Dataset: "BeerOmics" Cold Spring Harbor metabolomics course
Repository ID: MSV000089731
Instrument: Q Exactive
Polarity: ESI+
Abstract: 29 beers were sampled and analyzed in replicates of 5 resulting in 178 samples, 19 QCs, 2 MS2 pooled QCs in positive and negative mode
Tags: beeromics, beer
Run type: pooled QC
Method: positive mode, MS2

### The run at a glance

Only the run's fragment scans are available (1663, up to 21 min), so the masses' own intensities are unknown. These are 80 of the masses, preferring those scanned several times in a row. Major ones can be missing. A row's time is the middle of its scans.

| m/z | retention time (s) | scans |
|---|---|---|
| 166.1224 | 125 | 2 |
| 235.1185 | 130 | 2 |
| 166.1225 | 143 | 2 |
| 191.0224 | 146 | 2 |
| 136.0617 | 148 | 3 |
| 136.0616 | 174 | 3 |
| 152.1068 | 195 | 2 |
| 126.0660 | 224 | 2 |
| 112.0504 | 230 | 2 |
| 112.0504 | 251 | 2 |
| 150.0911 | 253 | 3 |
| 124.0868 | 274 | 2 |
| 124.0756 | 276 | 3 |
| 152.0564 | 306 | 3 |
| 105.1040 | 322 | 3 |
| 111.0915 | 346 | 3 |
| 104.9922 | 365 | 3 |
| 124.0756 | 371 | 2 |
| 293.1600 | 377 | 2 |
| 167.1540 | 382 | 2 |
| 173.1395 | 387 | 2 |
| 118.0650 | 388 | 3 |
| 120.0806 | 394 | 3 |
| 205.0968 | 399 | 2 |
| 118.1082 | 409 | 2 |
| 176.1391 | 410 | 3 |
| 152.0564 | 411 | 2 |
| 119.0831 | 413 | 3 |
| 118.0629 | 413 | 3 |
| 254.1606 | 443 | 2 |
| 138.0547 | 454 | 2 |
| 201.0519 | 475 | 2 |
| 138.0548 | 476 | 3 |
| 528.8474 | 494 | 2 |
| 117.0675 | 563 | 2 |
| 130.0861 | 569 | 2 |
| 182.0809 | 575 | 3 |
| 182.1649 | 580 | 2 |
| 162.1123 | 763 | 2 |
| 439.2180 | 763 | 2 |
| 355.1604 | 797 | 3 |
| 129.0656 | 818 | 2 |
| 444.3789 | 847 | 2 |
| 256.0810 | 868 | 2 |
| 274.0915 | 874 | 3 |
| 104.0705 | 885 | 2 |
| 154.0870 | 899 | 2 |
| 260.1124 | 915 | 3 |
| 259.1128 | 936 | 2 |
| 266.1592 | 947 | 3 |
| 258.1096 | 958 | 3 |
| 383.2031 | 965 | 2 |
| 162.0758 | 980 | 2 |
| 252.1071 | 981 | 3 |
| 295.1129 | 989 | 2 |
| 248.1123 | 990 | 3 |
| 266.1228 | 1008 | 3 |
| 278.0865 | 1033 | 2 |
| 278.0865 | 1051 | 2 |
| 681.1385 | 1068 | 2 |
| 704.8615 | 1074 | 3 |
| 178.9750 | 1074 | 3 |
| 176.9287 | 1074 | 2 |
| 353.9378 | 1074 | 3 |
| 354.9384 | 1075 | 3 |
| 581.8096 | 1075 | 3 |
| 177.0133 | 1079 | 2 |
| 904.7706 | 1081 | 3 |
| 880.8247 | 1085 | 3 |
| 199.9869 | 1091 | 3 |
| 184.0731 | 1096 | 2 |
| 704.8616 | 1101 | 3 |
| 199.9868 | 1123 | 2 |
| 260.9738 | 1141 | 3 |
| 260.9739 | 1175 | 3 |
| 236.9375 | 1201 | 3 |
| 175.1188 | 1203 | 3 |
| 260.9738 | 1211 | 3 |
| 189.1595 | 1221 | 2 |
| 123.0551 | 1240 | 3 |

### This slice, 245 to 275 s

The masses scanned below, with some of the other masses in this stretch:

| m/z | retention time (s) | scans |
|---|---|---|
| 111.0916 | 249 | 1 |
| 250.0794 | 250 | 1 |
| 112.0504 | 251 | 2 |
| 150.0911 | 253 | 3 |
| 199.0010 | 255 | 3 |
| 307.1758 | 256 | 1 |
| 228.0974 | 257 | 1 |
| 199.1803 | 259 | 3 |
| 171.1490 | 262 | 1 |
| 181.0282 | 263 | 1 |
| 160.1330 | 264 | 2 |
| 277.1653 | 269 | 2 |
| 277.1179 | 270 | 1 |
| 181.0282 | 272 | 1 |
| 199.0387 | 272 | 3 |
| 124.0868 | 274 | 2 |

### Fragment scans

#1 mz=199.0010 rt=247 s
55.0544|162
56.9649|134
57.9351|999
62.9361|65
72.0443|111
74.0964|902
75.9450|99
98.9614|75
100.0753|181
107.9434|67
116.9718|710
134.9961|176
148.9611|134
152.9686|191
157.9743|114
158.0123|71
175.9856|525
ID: Reads as inorganic or metal-containing ion. Estimated probability 0.80.

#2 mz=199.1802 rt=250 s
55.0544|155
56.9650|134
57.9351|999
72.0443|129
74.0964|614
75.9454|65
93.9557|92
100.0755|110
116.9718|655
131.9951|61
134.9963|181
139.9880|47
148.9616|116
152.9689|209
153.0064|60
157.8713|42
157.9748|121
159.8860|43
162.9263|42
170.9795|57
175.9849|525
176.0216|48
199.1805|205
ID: Ion formula probably C11H23N2O+. The call may need more than this one scan. Much of the strong signal is not assigned to this ion.

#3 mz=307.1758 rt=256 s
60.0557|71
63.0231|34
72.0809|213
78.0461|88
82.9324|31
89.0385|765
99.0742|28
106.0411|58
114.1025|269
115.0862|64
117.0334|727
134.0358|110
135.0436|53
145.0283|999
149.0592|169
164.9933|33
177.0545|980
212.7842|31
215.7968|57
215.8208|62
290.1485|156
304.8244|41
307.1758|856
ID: Composition C15H23N4O3+; not identified further. Estimated probability 0.99. Class: Cinnamic acids and derivatives.
Peak assignments:
m/z 72.0809 C4H10N+
m/z 89.0385 C7H5+
m/z 114.1025 C5H12N3+
m/z 115.0862 C5H11N2O+
m/z 117.0334 C8H5O+
m/z 134.0358 C8H6O2+•
m/z 135.0436 C8H7O2+
m/z 145.0283 C9H5O2+
m/z 149.0592 C9H9O2+
m/z 177.0545 C10H9O3+
m/z 307.1758 C15H23N4O3+ (precursor)

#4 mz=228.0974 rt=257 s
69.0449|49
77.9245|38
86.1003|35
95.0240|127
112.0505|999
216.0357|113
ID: [M+H]+ of C9H13N3O4; best candidate, uncertain: Deoxycytidine, N=c1ccn(C2CC(O)C(CO)O2)c(O)n1. Estimated probability 0.50.
Possible structures for C9H13N3O4 [M+H]+ (probability):
Deoxycytidine, N=c1ccn(C2CC(O)C(CO)O2)c(O)n1: 50%
CC1OC(n2ccc(N)nc2=O)C(O)C1O: 3%
none of these: 47%
Peak assignments:
m/z 69.0449 C3H5N2+
m/z 95.0240 C4H3N2O+
m/z 112.0505 C4H6N3O+

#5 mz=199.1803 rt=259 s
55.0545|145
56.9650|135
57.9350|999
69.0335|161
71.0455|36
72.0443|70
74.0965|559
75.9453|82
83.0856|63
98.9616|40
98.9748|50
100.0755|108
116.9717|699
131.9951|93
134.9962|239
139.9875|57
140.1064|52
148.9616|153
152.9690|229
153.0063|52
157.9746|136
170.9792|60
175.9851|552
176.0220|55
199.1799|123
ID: Ion formula probably C11H23N2O+. The call may need more than this one scan. Much of the strong signal is not assigned to this ion.

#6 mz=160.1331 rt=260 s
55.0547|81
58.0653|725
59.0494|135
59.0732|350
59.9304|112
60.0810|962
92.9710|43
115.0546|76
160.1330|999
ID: Composition C8H18NO2+; not identified further. Estimated probability 1.00.
Peak assignments:
m/z 55.0547 C4H7+
m/z 58.0653 C3H8N+
m/z 59.0494 C3H7O+
m/z 60.0810 C3H10N+
m/z 160.1330 C8H18NO2+ (precursor)

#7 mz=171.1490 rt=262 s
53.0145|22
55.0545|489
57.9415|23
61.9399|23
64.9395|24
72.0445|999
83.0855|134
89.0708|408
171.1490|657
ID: Likely 3-Cyclohexyl-1,1-dimethylurea, CN(C)C(=O)NC1CCCCC1 (C9H18N2O, [M+H]+). Estimated probability 0.71.
Possible structures for C9H18N2O [M+H]+ (probability):
3-Cyclohexyl-1,1-dimethylurea, CN(C)C(=O)NC1CCCCC1: 71%
none of these: 29%
Peak assignments:
m/z 55.0545 C4H7+
m/z 72.0445 C3H6NO+ loss of C6H13N
m/z 83.0855 C6H11+ (*C1CCCCC1)
m/z 89.0708 C3H9N2O+ loss of C6H10
m/z 171.1490 C9H19N2O+ (precursor)

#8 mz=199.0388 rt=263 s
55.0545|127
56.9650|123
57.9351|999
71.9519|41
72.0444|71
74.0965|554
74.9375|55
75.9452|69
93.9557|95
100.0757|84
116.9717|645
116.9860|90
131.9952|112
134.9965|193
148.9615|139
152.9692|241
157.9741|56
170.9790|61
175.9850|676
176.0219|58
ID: Reads as inorganic or metal-containing ion. Estimated probability 0.80.

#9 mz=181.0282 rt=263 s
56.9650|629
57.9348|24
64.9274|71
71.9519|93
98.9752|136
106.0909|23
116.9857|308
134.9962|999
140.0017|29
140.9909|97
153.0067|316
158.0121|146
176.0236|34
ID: Reads as calcium adduct ion (CaC6H9N2O2+). Estimated probability 0.56.

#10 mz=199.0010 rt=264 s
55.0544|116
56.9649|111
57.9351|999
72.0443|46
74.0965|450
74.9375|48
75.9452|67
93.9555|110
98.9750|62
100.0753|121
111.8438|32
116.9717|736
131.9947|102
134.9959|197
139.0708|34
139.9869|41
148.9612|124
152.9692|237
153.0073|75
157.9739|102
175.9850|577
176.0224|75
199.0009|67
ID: Reads as inorganic or metal-containing ion. Estimated probability 0.80.

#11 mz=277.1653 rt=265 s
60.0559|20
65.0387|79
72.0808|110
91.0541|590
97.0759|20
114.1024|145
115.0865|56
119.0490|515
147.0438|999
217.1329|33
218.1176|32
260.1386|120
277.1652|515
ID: Level 2: Coumaroyl agmatine | C14H20N4O2 | [M+H]+ | NC(N)=NCCCCNC(=O)C=Cc1ccc(O)cc1.
Peak assignments:
m/z 91.0541 C7H7+ benzyl/tropylium
m/z 114.1024 C5H12N3+ (*CCCCN=C(N)N)
m/z 119.0490 C8H7O+ (*C=Cc1ccc(O)cc1)
m/z 147.0438 C9H7O2+ coumaroyl acylium
m/z 217.1329 C13H17N2O+ loss of CH4N2O
m/z 218.1176 C13H16NO2+ (*CCCCNC(=O)C=Cc1ccc(O)cc1)
m/z 260.1386 C14H18N3O2+ loss of NH3
m/z 277.1652 C14H21N4O2+ (precursor)

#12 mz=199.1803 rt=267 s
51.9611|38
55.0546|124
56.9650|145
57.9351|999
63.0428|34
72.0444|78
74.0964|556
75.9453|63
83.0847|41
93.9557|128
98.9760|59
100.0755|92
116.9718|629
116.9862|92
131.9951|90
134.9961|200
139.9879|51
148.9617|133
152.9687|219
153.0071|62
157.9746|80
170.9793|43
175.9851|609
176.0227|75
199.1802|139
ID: Ion formula probably C11H23N2O+. The call may need more than this one scan. Much of the strong signal is not assigned to this ion.

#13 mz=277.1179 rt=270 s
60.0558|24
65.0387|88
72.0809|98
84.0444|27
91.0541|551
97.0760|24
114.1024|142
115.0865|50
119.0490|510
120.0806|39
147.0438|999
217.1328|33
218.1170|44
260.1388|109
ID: Likely formula C14H16N2O4 ([M+H]+, ion C14H17N2O4+). Estimated probability 0.90.
Peak assignments:
m/z 65.0387 C5H5+
m/z 72.0809 C4H10N+
m/z 91.0541 C7H7+
m/z 115.0865 C5H11N2O+
m/z 119.0490 C8H7O+
m/z 147.0438 C9H7O2+
m/z 218.1170 C13H16NO2+ loss of CHNO2

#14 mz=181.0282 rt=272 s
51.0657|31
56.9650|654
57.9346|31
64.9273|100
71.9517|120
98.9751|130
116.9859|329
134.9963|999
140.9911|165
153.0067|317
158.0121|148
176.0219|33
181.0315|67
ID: Reads as calcium adduct ion (CaC6H9N2O2+). Estimated probability 0.56.

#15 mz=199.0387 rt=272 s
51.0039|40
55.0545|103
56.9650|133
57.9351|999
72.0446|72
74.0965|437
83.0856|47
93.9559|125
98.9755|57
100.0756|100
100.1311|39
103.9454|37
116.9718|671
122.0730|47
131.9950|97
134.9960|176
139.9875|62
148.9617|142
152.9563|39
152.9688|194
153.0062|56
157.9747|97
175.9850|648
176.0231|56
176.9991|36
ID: Reads as inorganic or metal-containing ion. Estimated probability 0.80.

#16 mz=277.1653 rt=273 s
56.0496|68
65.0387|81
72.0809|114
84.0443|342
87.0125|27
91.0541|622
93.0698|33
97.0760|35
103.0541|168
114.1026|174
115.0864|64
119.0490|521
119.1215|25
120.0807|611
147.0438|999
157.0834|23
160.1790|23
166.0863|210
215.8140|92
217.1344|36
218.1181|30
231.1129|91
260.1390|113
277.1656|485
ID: C14H20N4O2, [M+H]+: Coumaroyl agmatine or an isomer (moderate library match). NC(N)=NCCCCNC(=O)C=Cc1ccc(O)cc1. Belongs to Cinnamic acids and derivatives.
Peak assignments:
m/z 91.0541 C7H7+
m/z 114.1026 C5H12N3+
m/z 119.0490 C8H7O+
m/z 147.0438 C9H7O2+
m/z 218.1181 C13H16NO2+ loss of CH5N3
m/z 260.1390 C14H18N3O2+ loss of NH3
m/z 277.1656 C14H21N4O2+ (precursor)

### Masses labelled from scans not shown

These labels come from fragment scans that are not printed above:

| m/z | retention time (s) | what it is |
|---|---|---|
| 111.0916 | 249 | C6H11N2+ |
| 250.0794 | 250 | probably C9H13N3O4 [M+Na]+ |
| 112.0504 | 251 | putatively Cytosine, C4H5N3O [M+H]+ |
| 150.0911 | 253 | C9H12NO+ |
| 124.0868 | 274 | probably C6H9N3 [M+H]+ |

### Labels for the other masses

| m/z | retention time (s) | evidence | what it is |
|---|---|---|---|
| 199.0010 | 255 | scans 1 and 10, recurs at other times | probably an inorganic or metal-containing ion (perhaps background, or a peak's tail) |
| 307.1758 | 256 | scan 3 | C15H23N4O3+ |
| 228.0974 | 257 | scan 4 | tentatively Deoxycytidine, C9H13N3O4 [M+H]+ |
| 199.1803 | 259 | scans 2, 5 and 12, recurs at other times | tentatively C11H23N2O+ (the spectrum may be mixed) (perhaps background, or a peak's tail) |
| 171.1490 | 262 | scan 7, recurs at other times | likely 3-Cyclohexyl-1,1-dimethylurea, C9H18N2O [M+H]+ (perhaps background, or a peak's tail) |
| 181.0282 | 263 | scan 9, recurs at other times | probably a calcium adduct ion (perhaps background, or a peak's tail) |
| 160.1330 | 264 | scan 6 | C8H18NO2+ |
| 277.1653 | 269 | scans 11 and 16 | putatively Coumaroyl agmatine, C14H20N4O2 [M+H]+ |
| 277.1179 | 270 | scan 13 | probably C14H16N2O4 [M+H]+ |
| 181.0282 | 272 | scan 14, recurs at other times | probably a calcium adduct ion (perhaps background, or a peak's tail) |
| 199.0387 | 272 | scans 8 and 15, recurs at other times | probably an inorganic or metal-containing ion (perhaps background, or a peak's tail) |